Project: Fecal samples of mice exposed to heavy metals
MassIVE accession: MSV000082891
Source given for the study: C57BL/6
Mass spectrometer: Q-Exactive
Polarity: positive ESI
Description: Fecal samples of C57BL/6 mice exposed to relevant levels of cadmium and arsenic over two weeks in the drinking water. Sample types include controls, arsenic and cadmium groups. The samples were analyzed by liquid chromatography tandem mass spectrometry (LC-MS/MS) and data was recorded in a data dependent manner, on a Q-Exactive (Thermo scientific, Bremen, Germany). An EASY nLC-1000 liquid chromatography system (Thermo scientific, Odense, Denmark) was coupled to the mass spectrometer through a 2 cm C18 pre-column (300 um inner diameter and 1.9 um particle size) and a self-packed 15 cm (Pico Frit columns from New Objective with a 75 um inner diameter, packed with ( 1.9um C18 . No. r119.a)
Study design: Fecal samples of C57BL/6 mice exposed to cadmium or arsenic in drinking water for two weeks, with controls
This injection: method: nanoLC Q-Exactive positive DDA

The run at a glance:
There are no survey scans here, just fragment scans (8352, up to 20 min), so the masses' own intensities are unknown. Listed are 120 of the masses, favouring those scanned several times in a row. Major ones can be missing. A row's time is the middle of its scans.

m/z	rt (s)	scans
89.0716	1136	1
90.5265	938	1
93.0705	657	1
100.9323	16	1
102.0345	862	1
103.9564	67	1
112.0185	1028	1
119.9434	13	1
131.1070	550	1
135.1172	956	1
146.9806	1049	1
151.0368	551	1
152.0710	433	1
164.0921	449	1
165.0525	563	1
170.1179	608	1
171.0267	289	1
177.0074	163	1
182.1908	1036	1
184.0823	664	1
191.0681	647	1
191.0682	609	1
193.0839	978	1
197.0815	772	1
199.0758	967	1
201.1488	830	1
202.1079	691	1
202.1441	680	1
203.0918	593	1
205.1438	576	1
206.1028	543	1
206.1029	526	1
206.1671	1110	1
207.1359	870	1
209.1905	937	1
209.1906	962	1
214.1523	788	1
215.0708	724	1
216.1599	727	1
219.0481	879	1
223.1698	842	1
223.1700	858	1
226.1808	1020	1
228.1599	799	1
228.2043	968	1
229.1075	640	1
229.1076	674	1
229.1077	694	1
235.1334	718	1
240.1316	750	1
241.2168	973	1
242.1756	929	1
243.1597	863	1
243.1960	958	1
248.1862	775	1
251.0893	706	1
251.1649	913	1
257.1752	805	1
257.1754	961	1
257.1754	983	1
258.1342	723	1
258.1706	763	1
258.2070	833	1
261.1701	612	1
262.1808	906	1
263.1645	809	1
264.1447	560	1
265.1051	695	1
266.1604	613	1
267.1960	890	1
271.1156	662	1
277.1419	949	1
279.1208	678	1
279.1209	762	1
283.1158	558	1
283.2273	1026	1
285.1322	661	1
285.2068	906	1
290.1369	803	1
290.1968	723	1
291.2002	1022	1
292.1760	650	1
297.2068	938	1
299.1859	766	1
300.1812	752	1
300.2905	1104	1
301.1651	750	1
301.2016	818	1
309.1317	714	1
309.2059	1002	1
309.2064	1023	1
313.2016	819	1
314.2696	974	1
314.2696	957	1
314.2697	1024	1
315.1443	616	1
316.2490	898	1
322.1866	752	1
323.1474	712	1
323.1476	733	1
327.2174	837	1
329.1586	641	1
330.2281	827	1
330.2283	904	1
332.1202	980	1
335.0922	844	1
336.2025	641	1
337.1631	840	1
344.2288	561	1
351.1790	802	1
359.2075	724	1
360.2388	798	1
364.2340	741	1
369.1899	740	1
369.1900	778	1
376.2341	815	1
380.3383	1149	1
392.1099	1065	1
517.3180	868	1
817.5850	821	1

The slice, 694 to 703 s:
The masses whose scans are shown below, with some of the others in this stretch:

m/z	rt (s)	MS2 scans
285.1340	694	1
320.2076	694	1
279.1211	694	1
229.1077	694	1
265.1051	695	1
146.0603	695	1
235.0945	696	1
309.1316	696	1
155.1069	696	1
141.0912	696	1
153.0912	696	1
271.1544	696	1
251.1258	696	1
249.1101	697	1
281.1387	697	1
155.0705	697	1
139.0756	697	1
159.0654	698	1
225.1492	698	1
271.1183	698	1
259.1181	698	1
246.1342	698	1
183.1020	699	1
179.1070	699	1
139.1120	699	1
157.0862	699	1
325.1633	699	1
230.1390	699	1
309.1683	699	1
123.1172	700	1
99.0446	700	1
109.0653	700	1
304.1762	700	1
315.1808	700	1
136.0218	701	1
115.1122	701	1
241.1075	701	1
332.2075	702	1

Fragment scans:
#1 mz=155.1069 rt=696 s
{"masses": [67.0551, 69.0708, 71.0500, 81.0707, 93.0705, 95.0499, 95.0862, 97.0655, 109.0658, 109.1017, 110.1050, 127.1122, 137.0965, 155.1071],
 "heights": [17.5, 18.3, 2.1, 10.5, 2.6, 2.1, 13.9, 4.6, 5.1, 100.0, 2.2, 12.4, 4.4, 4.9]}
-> Likely formula C9H14O2 ([M+H]+, ion C9H15O2+).
Fragment ions:
  m/z 67.0551 C5H7+ (C4H8O2 lost)
  m/z 69.0708 C5H9+ (C4H6O2 lost)
  m/z 81.0707 C6H9+ (C3H6O2 lost)
  m/z 95.0862 C7H11+ (C2H4O2 lost)
  m/z 97.0655 C6H9O+ (C3H6O lost)
  m/z 109.0658 C7H9O+ (C2H6O lost)
  m/z 109.1017 C8H13+ (CH2O2 lost)
  m/z 127.1122 C8H15O+ (CO lost)
  m/z 137.0965 C9H13O+ (H2O lost)
  m/z 155.1071 C9H15O2+ (precursor)
Candidates for C9H14O2 [M+H]+, with the chance of each:
  5-pent-1-enyloxolan-2-one, CCCC=CC1CCC(=O)O1: 0.21
  not listed: 0.79

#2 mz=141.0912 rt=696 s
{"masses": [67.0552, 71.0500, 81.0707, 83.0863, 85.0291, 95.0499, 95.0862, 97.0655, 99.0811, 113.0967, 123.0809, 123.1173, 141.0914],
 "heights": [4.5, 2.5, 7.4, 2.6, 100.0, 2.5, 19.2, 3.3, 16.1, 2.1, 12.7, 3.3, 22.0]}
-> The ion is C8H13O2+.
Fragment ions:
  m/z 67.0552 C5H7+ (C3H6O2 lost)
  m/z 81.0707 C6H9+ (C2H4O2 lost)
  m/z 85.0291 C4H5O2+ (C4H8 lost)
  m/z 95.0862 C7H11+ (CH2O2 lost)
  m/z 99.0811 C6H11O+ (C2H2O lost)
  m/z 141.0914 C8H13O2+ (precursor)

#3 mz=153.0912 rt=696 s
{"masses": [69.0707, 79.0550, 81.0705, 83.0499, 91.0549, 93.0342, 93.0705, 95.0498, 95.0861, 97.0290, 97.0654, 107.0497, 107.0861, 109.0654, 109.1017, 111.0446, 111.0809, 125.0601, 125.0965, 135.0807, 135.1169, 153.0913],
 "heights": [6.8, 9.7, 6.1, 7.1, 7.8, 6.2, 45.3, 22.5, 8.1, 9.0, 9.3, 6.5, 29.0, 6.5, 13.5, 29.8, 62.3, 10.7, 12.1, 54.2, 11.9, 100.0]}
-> The ion is C9H13O2+.
Fragment ions:
  m/z 69.0707 C5H9+ (C4H4O2 lost)
  m/z 79.0550 C6H7+ (C3H6O2 lost)
  m/z 81.0705 C6H9+ (C3H4O2 lost)
  m/z 83.0499 C5H7O+ (C4H6O lost)
  m/z 91.0549 C7H7+ (C2H6O2 lost)
  m/z 93.0342 C6H5O+ (C3H8O lost)
  m/z 93.0705 C7H9+ (C2H4O2 lost)
  m/z 95.0498 C6H7O+ (C3H6O lost)
  m/z 95.0861 C7H11+ (C2H2O2 lost)
  m/z 97.0290 C5H5O2+ (C4H8 lost)
  m/z 97.0654 C6H9O+ (C3H4O lost)
  m/z 107.0497 C7H7O+ (C2H6O lost)
  m/z 107.0861 C8H11+ (CH2O2 lost)
  m/z 109.0654 C7H9O+ (C2H4O lost)
  m/z 109.1017 C8H13+ (CO2 lost)
  m/z 111.0446 C6H7O2+ (C3H6 lost)
  m/z 111.0809 C7H11O+ (C2H2O lost)
  m/z 125.0601 C7H9O2+ (C2H4 lost)
  m/z 125.0965 C8H13O+ (CO lost)
  m/z 135.0807 C9H11O+ (H2O lost)
  m/z 153.0913 C9H13O2+ (precursor)

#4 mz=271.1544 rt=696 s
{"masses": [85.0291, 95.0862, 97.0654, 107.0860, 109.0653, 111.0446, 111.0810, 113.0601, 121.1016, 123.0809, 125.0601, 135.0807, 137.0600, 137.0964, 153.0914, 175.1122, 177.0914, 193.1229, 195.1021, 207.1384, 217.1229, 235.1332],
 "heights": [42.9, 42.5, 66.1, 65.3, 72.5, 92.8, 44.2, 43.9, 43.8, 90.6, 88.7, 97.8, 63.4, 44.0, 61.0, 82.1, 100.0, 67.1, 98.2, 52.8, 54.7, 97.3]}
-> Tentative composition C14H23O5+.
Fragment ions:
  m/z 85.0291 C4H5O2+
  m/z 95.0862 C7H11+
  m/z 97.0654 C6H9O+
  m/z 107.0860 C8H11+
  m/z 109.0653 C7H9O+
  m/z 111.0446 C6H7O2+
  m/z 111.0810 C7H11O+
  m/z 113.0601 C6H9O2+
  m/z 121.1016 C9H13+
  m/z 125.0601 C7H9O2+
  m/z 135.0807 C9H11O+
  m/z 137.0600 C8H9O2+
  m/z 137.0964 C9H13O+
  m/z 153.0914 C9H13O2+
  m/z 175.1122 C12H15O+
  m/z 177.0914 C11H13O2+
  m/z 193.1229 C12H17O2+ (C2H6O3 lost)
  m/z 195.1021 C11H15O3+ (C3H8O2 lost)
  m/z 207.1384 C13H19O2+ (CH2O2 + H2O lost)
  m/z 217.1229 C14H17O2+ (3 H2O lost)
  m/z 235.1332 C14H19O3+ (2 H2O lost)

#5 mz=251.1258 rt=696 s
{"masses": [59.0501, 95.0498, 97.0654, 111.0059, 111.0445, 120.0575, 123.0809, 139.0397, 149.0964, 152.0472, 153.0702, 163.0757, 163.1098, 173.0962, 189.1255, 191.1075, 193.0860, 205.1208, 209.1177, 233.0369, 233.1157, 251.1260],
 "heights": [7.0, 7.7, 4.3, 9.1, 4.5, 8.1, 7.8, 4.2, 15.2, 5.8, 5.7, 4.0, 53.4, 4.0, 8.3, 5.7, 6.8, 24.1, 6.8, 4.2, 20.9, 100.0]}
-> Likely formula C12H20O4 ([M+Na]+, ion C12H20NaO4+).
Fragment ions:
  m/z 59.0501 C3H7O+
  m/z 95.0498 C6H7O+
  m/z 97.0654 C6H9O+
  m/z 111.0059 C3H4NaO3+
  m/z 111.0445 C6H7O2+
  m/z 120.0575 C8H8O+•
  m/z 139.0397 C7H7O3+
  m/z 149.0964 C10H13O+
  m/z 163.0757 C10H11O2+
  m/z 163.1098 C9H16NaO+ (C3H4O3 lost)
  m/z 173.0962 C12H13O+
  m/z 189.1255 C11H18NaO+ (CH2O3 lost)
  m/z 191.1075 C12H15O2+
  m/z 205.1208 C11H18NaO2+ (CH2O2 lost)
  m/z 209.1177 C12H17O3+
  m/z 233.1157 C12H18NaO3+ (H2O lost)
  m/z 251.1260 C12H20NaO4+ (precursor)

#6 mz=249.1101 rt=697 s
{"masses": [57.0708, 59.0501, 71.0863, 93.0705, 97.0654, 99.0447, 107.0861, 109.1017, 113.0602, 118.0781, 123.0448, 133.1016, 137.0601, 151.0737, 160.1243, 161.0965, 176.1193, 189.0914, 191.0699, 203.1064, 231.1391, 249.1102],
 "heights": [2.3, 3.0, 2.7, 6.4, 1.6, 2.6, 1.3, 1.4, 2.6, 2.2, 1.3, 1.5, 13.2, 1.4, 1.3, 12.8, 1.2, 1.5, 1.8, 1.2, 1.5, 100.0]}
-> Likely formula C12H18O4 ([M+Na]+, ion C12H18NaO4+).
Fragment ions:
  m/z 57.0708 C4H9+
  m/z 59.0501 C3H7O+
  m/z 71.0863 C5H11+
  m/z 93.0705 C7H9+
  m/z 97.0654 C6H9O+
  m/z 99.0447 C5H7O2+
  m/z 107.0861 C8H11+
  m/z 109.1017 C8H13+
  m/z 113.0602 C6H9O2+
  m/z 118.0781 C9H10+•
  m/z 123.0448 C7H7O2+
  m/z 133.1016 C10H13+
  m/z 137.0601 C8H9O2+
  m/z 151.0737 C7H12NaO2+ (C5H6O2 lost)
  m/z 161.0965 C11H13O+
  m/z 189.0914 C12H13O2+
  m/z 191.0699 C9H12NaO3+ (C3H6O lost)
  m/z 203.1064 C11H16NaO2+ (CH2O2 lost)
  m/z 249.1102 C12H18NaO4+ (precursor)

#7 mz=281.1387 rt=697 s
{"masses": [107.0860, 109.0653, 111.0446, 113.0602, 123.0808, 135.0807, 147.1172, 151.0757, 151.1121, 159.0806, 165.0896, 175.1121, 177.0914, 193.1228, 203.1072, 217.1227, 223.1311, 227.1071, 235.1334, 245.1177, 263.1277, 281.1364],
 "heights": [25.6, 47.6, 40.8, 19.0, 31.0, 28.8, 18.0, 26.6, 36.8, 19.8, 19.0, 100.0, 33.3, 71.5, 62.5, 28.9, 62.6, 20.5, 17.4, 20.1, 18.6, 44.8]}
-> Likely formula C15H20O5 ([M+H]+, ion C15H21O5+).
Fragment ions:
  m/z 107.0860 C8H11+
  m/z 109.0653 C7H9O+
  m/z 111.0446 C6H7O2+
  m/z 113.0602 C6H9O2+
  m/z 135.0807 C9H11O+
  m/z 147.1172 C11H15+
  m/z 151.0757 C9H11O2+
  m/z 151.1121 C10H15O+
  m/z 159.0806 C11H11O+
  m/z 175.1121 C12H15O+
  m/z 177.0914 C11H13O2+
  m/z 193.1228 C12H17O2+ (C3H4O3 lost)
  m/z 203.1072 C13H15O2+ (C2H6O3 lost)
  m/z 217.1227 C14H17O2+ (CH2O2 + H2O lost)
  m/z 227.1071 C15H15O2+ (3 H2O lost)
  m/z 235.1334 C14H19O3+ (CH2O2 lost)
  m/z 245.1177 C15H17O3+ (2 H2O lost)

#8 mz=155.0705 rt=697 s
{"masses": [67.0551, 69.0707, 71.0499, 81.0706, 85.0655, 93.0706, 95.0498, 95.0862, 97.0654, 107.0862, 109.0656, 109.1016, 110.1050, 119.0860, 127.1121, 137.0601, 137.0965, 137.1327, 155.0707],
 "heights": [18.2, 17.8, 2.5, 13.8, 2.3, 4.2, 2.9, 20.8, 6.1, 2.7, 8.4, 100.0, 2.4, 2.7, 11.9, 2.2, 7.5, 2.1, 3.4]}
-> Likely formula C8H10O3 ([M+H]+, ion C8H11O3+). Much of the strong signal is not assigned to this ion.

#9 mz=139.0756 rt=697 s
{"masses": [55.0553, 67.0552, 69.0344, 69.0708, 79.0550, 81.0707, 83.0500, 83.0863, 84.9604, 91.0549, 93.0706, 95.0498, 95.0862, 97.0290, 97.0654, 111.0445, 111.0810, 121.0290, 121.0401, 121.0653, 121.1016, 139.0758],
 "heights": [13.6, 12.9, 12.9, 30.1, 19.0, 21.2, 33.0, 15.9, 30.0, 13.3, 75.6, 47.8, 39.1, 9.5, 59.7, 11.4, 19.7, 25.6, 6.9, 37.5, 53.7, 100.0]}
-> Likely formula C8H10O2 ([M+H]+, ion C8H11O2+).
Fragment ions:
  m/z 55.0553 C4H7+ (C4H4O2 lost)
  m/z 67.0552 C5H7+ (C3H4O2 lost)
  m/z 69.0344 C4H5O+ (C4H6O lost)
  m/z 69.0708 C5H9+ (C3H2O2 lost)
  m/z 79.0550 C6H7+ (C2H4O2 lost)
  m/z 81.0707 C6H9+ (C2H2O2 lost)
  m/z 83.0500 C5H7O+ (C3H4O lost)
  m/z 83.0863 C6H11+ (C2O2 lost)
  m/z 91.0549 C7H7+ (CH4O2 lost)
  m/z 93.0706 C7H9+ (CH2O2 lost)
  m/z 95.0498 C6H7O+ (C2H4O lost)
  m/z 95.0862 C7H11+ (CO2 lost)
  m/z 97.0290 C5H5O2+ (C3H6 lost)
  m/z 97.0654 C6H9O+ (C2H2O lost)
  m/z 111.0445 C6H7O2+ (C2H4 lost)
  m/z 111.0810 C7H11O+ (CO lost)
  m/z 121.0653 C8H9O+ (H2O lost)
  m/z 139.0758 C8H11O2+ (precursor)

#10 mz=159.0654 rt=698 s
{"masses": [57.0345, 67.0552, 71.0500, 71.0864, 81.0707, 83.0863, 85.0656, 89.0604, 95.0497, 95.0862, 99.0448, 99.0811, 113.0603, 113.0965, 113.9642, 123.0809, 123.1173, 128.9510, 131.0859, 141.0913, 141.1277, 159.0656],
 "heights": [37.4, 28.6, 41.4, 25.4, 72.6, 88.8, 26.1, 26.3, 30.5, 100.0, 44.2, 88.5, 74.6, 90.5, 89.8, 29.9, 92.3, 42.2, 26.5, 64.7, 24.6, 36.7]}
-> Likely formula C7H10O4 ([M+H]+, ion C7H11O4+).
Fragment ions:
  m/z 57.0345 C3H5O+
  m/z 67.0552 C5H7+ (C2H4O4 lost)
  m/z 71.0500 C4H7O+ (C3H4O3 lost)
  m/z 71.0864 C5H11+ (C2O4 lost)
  m/z 81.0707 C6H9+ (CH2O4 lost)
  m/z 85.0656 C5H9O+ (C2H2O3 lost)
  m/z 89.0604 C4H9O2+ (C3H2O2 lost)
  m/z 95.0497 C6H7O+ (CH2O2 + H2O lost)
  m/z 99.0448 C5H7O2+ (C2H4O2 lost)
  m/z 113.0603 C6H9O2+ (CH2O2 lost)
  m/z 159.0656 C7H11O4+ (precursor)

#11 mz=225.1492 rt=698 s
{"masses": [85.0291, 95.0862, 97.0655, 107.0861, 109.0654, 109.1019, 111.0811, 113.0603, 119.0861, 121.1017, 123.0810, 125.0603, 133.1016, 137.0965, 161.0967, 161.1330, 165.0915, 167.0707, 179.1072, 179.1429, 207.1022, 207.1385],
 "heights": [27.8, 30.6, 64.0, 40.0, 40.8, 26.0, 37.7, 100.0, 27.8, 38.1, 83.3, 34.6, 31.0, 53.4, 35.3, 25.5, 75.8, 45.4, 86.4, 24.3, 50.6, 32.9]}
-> Likely formula C13H20O3 ([M+H]+, ion C13H21O3+).
Fragment ions:
  m/z 85.0291 C4H5O2+
  m/z 95.0862 C7H11+
  m/z 97.0655 C6H9O+
  m/z 107.0861 C8H11+
  m/z 109.0654 C7H9O+
  m/z 109.1019 C8H13+
  m/z 111.0811 C7H11O+
  m/z 113.0603 C6H9O2+
  m/z 119.0861 C9H11+
  m/z 121.1017 C9H13+
  m/z 125.0603 C7H9O2+
  m/z 133.1016 C10H13+ (C3H8O3 lost)
  m/z 137.0965 C9H13O+ (C4H8O2 lost)
  m/z 161.0967 C11H13O+
  m/z 161.1330 C12H17+ (CH2O2 + H2O lost)
  m/z 165.0915 C10H13O2+ (C3H8O lost)
  m/z 167.0707 C9H11O3+ (C4H10 lost)
  m/z 179.1072 C11H15O2+ (C2H6O lost)
  m/z 207.1385 C13H19O2+ (H2O lost)

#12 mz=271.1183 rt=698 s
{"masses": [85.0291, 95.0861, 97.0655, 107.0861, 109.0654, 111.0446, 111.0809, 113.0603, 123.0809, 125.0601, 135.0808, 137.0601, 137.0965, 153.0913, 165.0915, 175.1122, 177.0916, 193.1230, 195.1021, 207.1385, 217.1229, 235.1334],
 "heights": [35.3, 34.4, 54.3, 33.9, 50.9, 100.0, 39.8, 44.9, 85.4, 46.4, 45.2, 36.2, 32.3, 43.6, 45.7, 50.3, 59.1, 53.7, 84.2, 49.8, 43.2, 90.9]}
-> Tentative composition C13H19O6+.
Fragment ions:
  m/z 85.0291 C4H5O2+
  m/z 95.0861 C7H11+
  m/z 97.0655 C6H9O+
  m/z 107.0861 C8H11+
  m/z 109.0654 C7H9O+
  m/z 111.0446 C6H7O2+
  m/z 111.0809 C7H11O+
  m/z 113.0603 C6H9O2+
  m/z 125.0601 C7H9O2+
  m/z 135.0808 C9H11O+
  m/z 137.0601 C8H9O2+
  m/z 137.0965 C9H13O+
  m/z 153.0913 C9H13O2+
  m/z 165.0915 C10H13O2+
  m/z 175.1122 C12H15O+ (CH4O5 lost)
  m/z 177.0916 C11H13O2+ (C2H6O4 lost)
  m/z 193.1230 C12H17O2+ (CH2O4 lost)
  m/z 195.1021 C11H15O3+ (C2H4O3 lost)

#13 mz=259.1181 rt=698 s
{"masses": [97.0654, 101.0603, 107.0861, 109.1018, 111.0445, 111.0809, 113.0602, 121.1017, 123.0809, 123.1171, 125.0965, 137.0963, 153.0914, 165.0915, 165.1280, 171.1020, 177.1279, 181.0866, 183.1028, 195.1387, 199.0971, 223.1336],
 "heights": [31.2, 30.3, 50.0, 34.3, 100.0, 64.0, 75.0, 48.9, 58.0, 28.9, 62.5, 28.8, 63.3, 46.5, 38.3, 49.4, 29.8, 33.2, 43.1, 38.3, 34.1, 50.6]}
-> The ion is C12H19O6+.
Fragment ions:
  m/z 97.0654 C6H9O+
  m/z 101.0603 C5H9O2+
  m/z 107.0861 C8H11+
  m/z 109.1018 C8H13+
  m/z 111.0445 C6H7O2+
  m/z 111.0809 C7H11O+
  m/z 113.0602 C6H9O2+
  m/z 121.1017 C9H13+
  m/z 123.1171 C9H15+
  m/z 125.0965 C8H13O+
  m/z 137.0963 C9H13O+
  m/z 153.0914 C9H13O2+
  m/z 165.0915 C10H13O2+ (C2H6O4 lost)
  m/z 171.1020 C9H15O3+ (C3H4O3 lost)
  m/z 181.0866 C10H13O3+ (C2H6O3 lost)
  m/z 183.1028 C10H15O3+ (C2H4O3 lost)
  m/z 199.0971 C10H15O4+ (C2H4O2 lost)

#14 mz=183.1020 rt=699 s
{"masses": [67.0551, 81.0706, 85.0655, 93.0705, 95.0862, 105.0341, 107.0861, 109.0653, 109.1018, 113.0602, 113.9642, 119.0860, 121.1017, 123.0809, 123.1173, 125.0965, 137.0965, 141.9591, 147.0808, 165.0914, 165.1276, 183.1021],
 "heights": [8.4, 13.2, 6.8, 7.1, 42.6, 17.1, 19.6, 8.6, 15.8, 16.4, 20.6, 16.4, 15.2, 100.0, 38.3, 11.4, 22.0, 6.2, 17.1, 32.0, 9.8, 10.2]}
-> The ion is C10H15O3+.
Fragment ions:
  m/z 67.0551 C5H7+
  m/z 81.0706 C6H9+
  m/z 85.0655 C5H9O+ (C5H6O2 lost)
  m/z 93.0705 C7H9+ (C3H6O3 lost)
  m/z 95.0862 C7H11+ (C3H4O3 lost)
  m/z 105.0341 C7H5O+
  m/z 107.0861 C8H11+ (C2H4O3 lost)
  m/z 109.0653 C7H9O+ (C3H6O2 lost)
  m/z 109.1018 C8H13+ (C2H2O3 lost)
  m/z 113.0602 C6H9O2+ (C4H6O lost)
  m/z 119.0860 C9H11+ (CH2O2 + H2O lost)
  m/z 121.1017 C9H13+ (CH2O3 lost)
  m/z 125.0965 C8H13O+ (C2H2O2 lost)
  m/z 137.0965 C9H13O+ (CH2O2 lost)
  m/z 147.0808 C10H11O+ (2 H2O lost)
  m/z 165.0914 C10H13O2+ (H2O lost)
  m/z 183.1021 C10H15O3+ (precursor)

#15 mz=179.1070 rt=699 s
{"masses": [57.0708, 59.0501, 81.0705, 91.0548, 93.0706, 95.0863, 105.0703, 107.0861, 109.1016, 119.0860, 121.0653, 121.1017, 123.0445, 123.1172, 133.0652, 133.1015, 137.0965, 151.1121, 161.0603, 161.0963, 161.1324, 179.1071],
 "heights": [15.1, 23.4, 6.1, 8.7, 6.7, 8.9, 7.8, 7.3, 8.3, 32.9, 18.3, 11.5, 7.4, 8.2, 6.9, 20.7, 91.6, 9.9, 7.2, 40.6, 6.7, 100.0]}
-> The ion is C11H15O2+.
Fragment ions:
  m/z 57.0708 C4H9+
  m/z 59.0501 C3H7O+
  m/z 81.0705 C6H9+ (C5H6O2 lost)
  m/z 91.0548 C7H7+ (C4H8O2 lost)
  m/z 93.0706 C7H9+ (C4H6O2 lost)
  m/z 95.0863 C7H11+ (C4H4O2 lost)
  m/z 105.0703 C8H9+ (C3H6O2 lost)
  m/z 107.0861 C8H11+ (C3H4O2 lost)
  m/z 109.1016 C8H13+ (C3H2O2 lost)
  m/z 119.0860 C9H11+ (C2H4O2 lost)
  m/z 121.0653 C8H9O+ (C3H6O lost)
  m/z 121.1017 C9H13+ (C2H2O2 lost)
  m/z 123.0445 C7H7O2+ (C4H8 lost)
  m/z 123.1172 C9H15+ (C2O2 lost)
  m/z 133.0652 C9H9O+ (C2H6O lost)
  m/z 133.1015 C10H13+ (CH2O2 lost)
  m/z 137.0965 C9H13O+ (C2H2O lost)
  m/z 151.1121 C10H15O+ (CO lost)
  m/z 161.0963 C11H13O+ (H2O lost)
  m/z 179.1071 C11H15O2+ (precursor)

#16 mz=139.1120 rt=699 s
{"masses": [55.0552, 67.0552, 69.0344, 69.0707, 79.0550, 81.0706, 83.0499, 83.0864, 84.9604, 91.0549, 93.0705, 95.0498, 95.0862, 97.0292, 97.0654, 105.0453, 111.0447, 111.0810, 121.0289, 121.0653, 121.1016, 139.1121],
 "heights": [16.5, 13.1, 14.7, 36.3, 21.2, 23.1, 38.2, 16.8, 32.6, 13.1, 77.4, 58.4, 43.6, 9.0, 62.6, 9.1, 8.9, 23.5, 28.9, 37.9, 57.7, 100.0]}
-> The ion is C9H15O+.
Fragment ions:
  m/z 55.0552 C4H7+ (C5H8O lost)
  m/z 67.0552 C5H7+ (C4H8O lost)
  m/z 69.0344 C4H5O+ (C5H10 lost)
  m/z 69.0707 C5H9+ (C4H6O lost)
  m/z 79.0550 C6H7+ (C3H8O lost)
  m/z 81.0706 C6H9+ (C3H6O lost)
  m/z 83.0499 C5H7O+ (C4H8 lost)
  m/z 83.0864 C6H11+ (C3H4O lost)
  m/z 91.0549 C7H7+
  m/z 93.0705 C7H9+ (C2H6O lost)
  m/z 95.0498 C6H7O+ (C3H8 lost)
  m/z 95.0862 C7H11+ (C2H4O lost)
  m/z 97.0654 C6H9O+ (C3H6 lost)
  m/z 111.0810 C7H11O+ (C2H4 lost)
  m/z 121.1016 C9H13+ (H2O lost)
  m/z 139.1121 C9H15O+ (precursor)

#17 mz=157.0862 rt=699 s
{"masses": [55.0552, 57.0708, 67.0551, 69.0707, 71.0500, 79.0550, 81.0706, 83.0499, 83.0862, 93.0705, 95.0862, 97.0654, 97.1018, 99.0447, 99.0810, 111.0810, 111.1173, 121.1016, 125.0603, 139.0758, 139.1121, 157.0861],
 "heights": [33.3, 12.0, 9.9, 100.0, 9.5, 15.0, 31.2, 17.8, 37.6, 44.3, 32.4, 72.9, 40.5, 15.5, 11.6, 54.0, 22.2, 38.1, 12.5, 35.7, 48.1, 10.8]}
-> The ion is C8H13O3+.
Fragment ions:
  m/z 55.0552 C4H7+
  m/z 57.0708 C4H9+
  m/z 67.0551 C5H7+ (C3H6O3 lost)
  m/z 69.0707 C5H9+ (C3H4O3 lost)
  m/z 71.0500 C4H7O+ (C4H6O2 lost)
  m/z 79.0550 C6H7+ (C2H6O3 lost)
  m/z 81.0706 C6H9+ (C2H4O3 lost)
  m/z 83.0499 C5H7O+ (C3H6O2 lost)
  m/z 83.0862 C6H11+ (C2H2O3 lost)
  m/z 93.0705 C7H9+ (CH2O2 + H2O lost)
  m/z 95.0862 C7H11+ (CH2O3 lost)
  m/z 97.0654 C6H9O+ (C2H4O2 lost)
  m/z 99.0447 C5H7O2+ (C3H6O lost)
  m/z 99.0810 C6H11O+ (C2H2O2 lost)
  m/z 111.0810 C7H11O+ (CH2O2 lost)
  m/z 125.0603 C7H9O2+ (CH4O lost)
  m/z 139.0758 C8H11O2+ (H2O lost)
  m/z 157.0861 C8H13O3+ (precursor)

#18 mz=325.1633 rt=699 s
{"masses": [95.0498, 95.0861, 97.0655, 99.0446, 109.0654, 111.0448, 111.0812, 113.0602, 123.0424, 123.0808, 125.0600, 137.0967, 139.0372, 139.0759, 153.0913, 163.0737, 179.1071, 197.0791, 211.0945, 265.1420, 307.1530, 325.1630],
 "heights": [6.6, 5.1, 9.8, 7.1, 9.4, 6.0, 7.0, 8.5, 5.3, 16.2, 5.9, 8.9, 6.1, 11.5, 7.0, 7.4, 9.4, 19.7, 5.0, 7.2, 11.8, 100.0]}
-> Tentative composition C15H26NaO6+. This ion alone may not settle the call.
Fragment ions:
  m/z 95.0498 C6H7O+
  m/z 95.0861 C7H11+
  m/z 97.0655 C6H9O+
  m/z 99.0446 C5H7O2+
  m/z 109.0654 C7H9O+
  m/z 111.0448 C6H7O2+
  m/z 111.0812 C7H11O+
  m/z 113.0602 C6H9O2+
  m/z 123.0424 C5H8NaO2+
  m/z 125.0600 C7H9O2+
  m/z 137.0967 C9H13O+
  m/z 139.0372 C5H8NaO3+
  m/z 139.0759 C8H11O2+
  m/z 153.0913 C9H13O2+
  m/z 163.0737 C8H12NaO2+
  m/z 179.1071 C11H15O2+
  m/z 197.0791 C8H14NaO4+
  m/z 211.0945 C9H16NaO4+
  m/z 265.1420 C13H22NaO4+ (C2H4O2 lost)
  m/z 307.1530 C15H24NaO5+ (H2O lost)
  m/z 325.1630 C15H26NaO6+ (precursor)

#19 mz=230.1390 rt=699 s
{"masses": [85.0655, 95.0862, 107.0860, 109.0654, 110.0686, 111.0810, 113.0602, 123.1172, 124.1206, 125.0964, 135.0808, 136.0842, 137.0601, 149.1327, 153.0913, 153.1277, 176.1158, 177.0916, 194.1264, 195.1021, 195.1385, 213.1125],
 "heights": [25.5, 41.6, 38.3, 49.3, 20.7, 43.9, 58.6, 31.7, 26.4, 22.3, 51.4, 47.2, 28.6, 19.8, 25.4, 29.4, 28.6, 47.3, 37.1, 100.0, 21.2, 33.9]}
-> Likely formula C11H16O4 ([M+NH4]+, ion C11H20NO4+).
Fragment ions:
  m/z 85.0655 C5H9O+
  m/z 95.0862 C7H11+
  m/z 107.0860 C8H11+
  m/z 109.0654 C7H9O+
  m/z 111.0810 C7H11O+
  m/z 113.0602 C6H9O2+
  m/z 123.1172 C9H15+
  m/z 125.0964 C8H13O+
  m/z 135.0808 C9H11O+
  m/z 137.0601 C8H9O2+
  m/z 153.0913 C9H13O2+ (C2H7NO2 lost)
  m/z 153.1277 C10H17O+ (CH3NO3 lost)
  m/z 177.0916 C11H13O2+ (2 H2O + NH3 lost)
  m/z 195.1021 C11H15O3+ (H2O + NH3 lost)
  m/z 213.1125 C11H17O4+ (NH3 lost)

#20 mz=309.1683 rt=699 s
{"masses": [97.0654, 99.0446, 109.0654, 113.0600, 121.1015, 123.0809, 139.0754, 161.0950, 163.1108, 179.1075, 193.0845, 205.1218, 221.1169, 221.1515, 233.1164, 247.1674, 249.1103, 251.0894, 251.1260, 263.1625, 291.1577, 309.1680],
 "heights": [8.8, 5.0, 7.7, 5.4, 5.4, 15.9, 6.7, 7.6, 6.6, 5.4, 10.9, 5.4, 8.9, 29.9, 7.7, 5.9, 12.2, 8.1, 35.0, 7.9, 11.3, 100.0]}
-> Tentative composition C15H26NaO5+.
Fragment ions:
  m/z 97.0654 C6H9O+
  m/z 99.0446 C5H7O2+
  m/z 109.0654 C7H9O+
  m/z 113.0600 C6H9O2+
  m/z 121.1015 C9H13+
  m/z 139.0754 C8H11O2+
  m/z 161.0950 C9H14NaO+
  m/z 163.1108 C9H16NaO+
  m/z 179.1075 C11H15O2+
  m/z 193.0845 C9H14NaO3+
  m/z 205.1218 C11H18NaO2+
  m/z 221.1169 C11H18NaO3+ (C4H8O2 lost)
  m/z 221.1515 C12H22NaO2+ (C3H4O3 lost)
  m/z 233.1164 C12H18NaO3+ (C3H8O2 lost)
  m/z 247.1674 C14H24NaO2+ (CH2O3 lost)
  m/z 249.1103 C12H18NaO4+ (C3H8O lost)
  m/z 251.0894 C11H16NaO5+ (C4H10 lost)
  m/z 251.1260 C12H20NaO4+ (C3H6O lost)
  m/z 263.1625 C14H24NaO3+ (CH2O2 lost)
  m/z 291.1577 C15H24NaO4+ (H2O lost)
  m/z 309.1680 C15H26NaO5+ (precursor)

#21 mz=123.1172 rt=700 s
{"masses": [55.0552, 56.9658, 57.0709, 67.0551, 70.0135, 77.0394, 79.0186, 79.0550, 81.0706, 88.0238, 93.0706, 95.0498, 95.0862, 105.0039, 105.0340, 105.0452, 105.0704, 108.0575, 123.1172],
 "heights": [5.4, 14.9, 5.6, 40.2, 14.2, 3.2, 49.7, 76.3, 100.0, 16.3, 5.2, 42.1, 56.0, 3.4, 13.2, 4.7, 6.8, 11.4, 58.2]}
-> The ion is C9H15+. This scan alone may not settle the call.
Fragment ions:
  m/z 55.0552 C4H7+ (C5H8 lost)
  m/z 57.0709 C4H9+ (C5H6 lost)
  m/z 67.0551 C5H7+ (C4H8 lost)
  m/z 79.0550 C6H7+ (C3H8 lost)
  m/z 81.0706 C6H9+ (C3H6 lost)
  m/z 93.0706 C7H9+ (C2H6 lost)
  m/z 95.0862 C7H11+ (C2H4 lost)
  m/z 123.1172 C9H15+ (precursor)

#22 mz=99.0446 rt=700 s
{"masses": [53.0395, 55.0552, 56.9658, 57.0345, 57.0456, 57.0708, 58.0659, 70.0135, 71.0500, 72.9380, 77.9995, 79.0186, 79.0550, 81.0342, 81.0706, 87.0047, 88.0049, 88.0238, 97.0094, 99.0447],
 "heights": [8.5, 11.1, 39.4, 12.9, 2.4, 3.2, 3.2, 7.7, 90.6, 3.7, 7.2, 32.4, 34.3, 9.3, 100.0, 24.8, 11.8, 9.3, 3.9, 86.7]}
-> Tentative composition C5H7O2+.

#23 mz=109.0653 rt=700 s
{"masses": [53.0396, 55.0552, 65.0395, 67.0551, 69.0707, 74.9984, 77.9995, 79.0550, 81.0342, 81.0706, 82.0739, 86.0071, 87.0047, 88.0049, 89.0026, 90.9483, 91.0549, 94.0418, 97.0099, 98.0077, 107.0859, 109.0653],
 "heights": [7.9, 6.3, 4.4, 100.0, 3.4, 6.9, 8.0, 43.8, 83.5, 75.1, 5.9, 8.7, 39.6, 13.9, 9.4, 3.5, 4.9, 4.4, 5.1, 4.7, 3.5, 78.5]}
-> The ion is C7H9O+.
Fragment ions:
  m/z 53.0396 C4H5+ (C3H4O lost)
  m/z 55.0552 C4H7+ (C3H2O lost)
  m/z 65.0395 C5H5+ (C2H4O lost)
  m/z 67.0551 C5H7+ (C2H2O lost)
  m/z 79.0550 C6H7+ (CH2O lost)
  m/z 81.0342 C5H5O+ (C2H4 lost)
  m/z 81.0706 C6H9+ (CO lost)
  m/z 91.0549 C7H7+ (H2O lost)
  m/z 109.0653 C7H9O+ (precursor)

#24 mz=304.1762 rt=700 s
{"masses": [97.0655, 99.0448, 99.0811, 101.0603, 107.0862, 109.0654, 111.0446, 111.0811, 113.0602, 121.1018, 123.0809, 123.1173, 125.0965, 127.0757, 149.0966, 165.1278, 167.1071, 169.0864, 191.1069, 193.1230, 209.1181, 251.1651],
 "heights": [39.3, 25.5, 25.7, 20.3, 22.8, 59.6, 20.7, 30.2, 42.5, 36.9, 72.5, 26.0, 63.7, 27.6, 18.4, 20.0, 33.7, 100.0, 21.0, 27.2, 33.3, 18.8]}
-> Likely formula C14H22O6 ([M+NH4]+, ion C14H26NO6+).
Fragment ions:
  m/z 97.0655 C6H9O+
  m/z 99.0448 C5H7O2+
  m/z 99.0811 C6H11O+
  m/z 101.0603 C5H9O2+
  m/z 107.0862 C8H11+
  m/z 109.0654 C7H9O+
  m/z 111.0446 C6H7O2+
  m/z 111.0811 C7H11O+
  m/z 113.0602 C6H9O2+
  m/z 121.1018 C9H13+
  m/z 123.1173 C9H15+
  m/z 125.0965 C8H13O+
  m/z 127.0757 C7H11O2+
  m/z 149.0966 C10H13O+
  m/z 165.1278 C11H17O+
  m/z 167.1071 C10H15O2+
  m/z 169.0864 C9H13O3+
  m/z 191.1069 C12H15O2+
  m/z 193.1230 C12H17O2+
  m/z 209.1181 C12H17O3+

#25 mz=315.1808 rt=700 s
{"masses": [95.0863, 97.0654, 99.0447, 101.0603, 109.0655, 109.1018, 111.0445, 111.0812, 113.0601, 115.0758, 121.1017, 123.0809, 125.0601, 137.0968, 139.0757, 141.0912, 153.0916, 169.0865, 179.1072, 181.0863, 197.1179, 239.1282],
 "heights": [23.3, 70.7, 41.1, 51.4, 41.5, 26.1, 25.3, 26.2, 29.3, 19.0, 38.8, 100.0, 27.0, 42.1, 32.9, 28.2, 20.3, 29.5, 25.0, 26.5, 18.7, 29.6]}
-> Tentative composition C16H27O6+.
Fragment ions:
  m/z 95.0863 C7H11+
  m/z 97.0654 C6H9O+
  m/z 99.0447 C5H7O2+
  m/z 101.0603 C5H9O2+
  m/z 109.0655 C7H9O+
  m/z 109.1018 C8H13+
  m/z 111.0445 C6H7O2+
  m/z 111.0812 C7H11O+
  m/z 113.0601 C6H9O2+
  m/z 115.0758 C6H11O2+
  m/z 121.1017 C9H13+
  m/z 125.0601 C7H9O2+
  m/z 137.0968 C9H13O+
  m/z 139.0757 C8H11O2+
  m/z 141.0912 C8H13O2+
  m/z 153.0916 C9H13O2+
  m/z 169.0865 C9H13O3+
  m/z 179.1072 C11H15O2+
  m/z 181.0863 C10H13O3+
  m/z 197.1179 C11H17O3+
  m/z 239.1282 C13H19O4+ (C3H8O2 lost)

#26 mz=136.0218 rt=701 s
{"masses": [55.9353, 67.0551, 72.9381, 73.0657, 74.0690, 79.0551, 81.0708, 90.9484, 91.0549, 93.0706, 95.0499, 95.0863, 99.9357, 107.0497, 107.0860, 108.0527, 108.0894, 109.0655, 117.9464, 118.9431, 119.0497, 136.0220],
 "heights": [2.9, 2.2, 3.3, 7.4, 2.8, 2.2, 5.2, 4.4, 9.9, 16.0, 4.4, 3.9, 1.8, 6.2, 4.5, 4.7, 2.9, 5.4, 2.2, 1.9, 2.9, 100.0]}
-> Tentative composition C7H6NS+. This spectrum alone may not be enough to confirm it.

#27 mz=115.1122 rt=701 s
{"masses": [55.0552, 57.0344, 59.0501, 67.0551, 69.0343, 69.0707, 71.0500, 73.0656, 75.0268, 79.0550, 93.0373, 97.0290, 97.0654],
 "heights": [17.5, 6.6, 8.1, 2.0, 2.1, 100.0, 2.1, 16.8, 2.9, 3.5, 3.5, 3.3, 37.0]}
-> Likely formula C7H14O ([M+H]+, ion C7H15O+).
Fragment ions:
  m/z 55.0552 C4H7+ (C3H8O lost)
  m/z 57.0344 C3H5O+ (C4H10 lost)
  m/z 59.0501 C3H7O+ (C4H8 lost)
  m/z 69.0707 C5H9+ (C2H6O lost)
  m/z 73.0656 C4H9O+ (C3H6 lost)

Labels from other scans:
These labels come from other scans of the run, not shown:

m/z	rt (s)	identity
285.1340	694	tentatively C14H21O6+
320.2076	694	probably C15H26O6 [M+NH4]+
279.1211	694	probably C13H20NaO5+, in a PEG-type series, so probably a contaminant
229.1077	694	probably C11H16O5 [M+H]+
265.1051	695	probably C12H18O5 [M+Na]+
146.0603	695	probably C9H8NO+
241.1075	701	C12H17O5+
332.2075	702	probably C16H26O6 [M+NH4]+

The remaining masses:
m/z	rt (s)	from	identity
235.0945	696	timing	probably [M+Na]+ of the molecule that gives 230.1390 (C11H16O4)
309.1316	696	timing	probably [M+Na]+ of the molecule that gives 304.1762 (C14H22O6)
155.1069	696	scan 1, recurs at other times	probably C9H14O2 [M+H]+ (perhaps background, or a peak's tail)
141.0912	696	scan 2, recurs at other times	C8H13O2+ (perhaps background, or a peak's tail)
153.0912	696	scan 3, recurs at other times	C9H13O2+ (perhaps background, or a peak's tail)
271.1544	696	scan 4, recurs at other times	tentatively C14H23O5+ (perhaps background, or a peak's tail)
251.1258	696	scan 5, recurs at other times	probably C12H20O4 [M+Na]+ (perhaps background, or a peak's tail)
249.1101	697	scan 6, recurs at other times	probably C12H18O4 [M+Na]+ (perhaps background, or a peak's tail)
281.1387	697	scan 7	probably C15H20O5 [M+H]+
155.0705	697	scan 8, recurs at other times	probably C8H10O3 [M+H]+ (the spectrum may be mixed) (perhaps background, or a peak's tail)
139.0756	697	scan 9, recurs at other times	probably C8H10O2 [M+H]+ (perhaps background, or a peak's tail)
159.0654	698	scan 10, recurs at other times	probably C7H10O4 [M+H]+ (perhaps background, or a peak's tail)
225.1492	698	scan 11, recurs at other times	probably C13H20O3 [M+H]+ (perhaps background, or a peak's tail)
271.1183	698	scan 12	tentatively C13H19O6+
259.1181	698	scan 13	C12H19O6+
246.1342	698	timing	probably [M+NH4]+ of the molecule that gives 229.1077 (C11H16O5)
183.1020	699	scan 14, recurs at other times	C10H15O3+ (perhaps background, or a peak's tail)
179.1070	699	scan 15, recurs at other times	C11H15O2+ (perhaps background, or a peak's tail)
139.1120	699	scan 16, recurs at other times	C9H15O+ (perhaps background, or a peak's tail)
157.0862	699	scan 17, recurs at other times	C8H13O3+ (perhaps background, or a peak's tail)
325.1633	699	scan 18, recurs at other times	tentatively C15H26NaO6+ (perhaps background, or a peak's tail)
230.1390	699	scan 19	probably C11H16O4 [M+NH4]+
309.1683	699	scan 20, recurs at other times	tentatively C15H26NaO5+ (perhaps background, or a peak's tail)
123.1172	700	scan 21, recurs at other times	probably C9H15+ (perhaps background, or a peak's tail)
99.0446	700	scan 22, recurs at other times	tentatively C5H7O2+ (perhaps background, or a peak's tail)
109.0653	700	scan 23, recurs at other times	C7H9O+ (perhaps background, or a peak's tail)
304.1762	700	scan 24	probably C14H22O6 [M+NH4]+
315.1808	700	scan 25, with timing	probably [M+H]+ of the molecule that gives 332.2075 (C16H26O6)
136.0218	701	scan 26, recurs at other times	tentatively C7H6NS+ (perhaps background, or a peak's tail)
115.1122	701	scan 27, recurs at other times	probably C7H14O [M+H]+ (perhaps background, or a peak's tail)

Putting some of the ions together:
- At 694 s, 2 masses probably come from one molecule, C11H16O5: 229.1077 [M+H]+ and 246.1342 [M+NH4]+.
- At 699 s, 2 masses probably come from one molecule, C11H16O4: 230.1390 [M+NH4]+ and 235.0945 [M+Na]+.
- At 700 s, 2 masses probably come from one molecule, C14H22O6: 304.1762 [M+NH4]+ and 309.1316 [M+Na]+.
- At 702 s, 2 masses probably come from one molecule, C16H26O6: 332.2075 [M+NH4]+ and 315.1808 [M+H]+.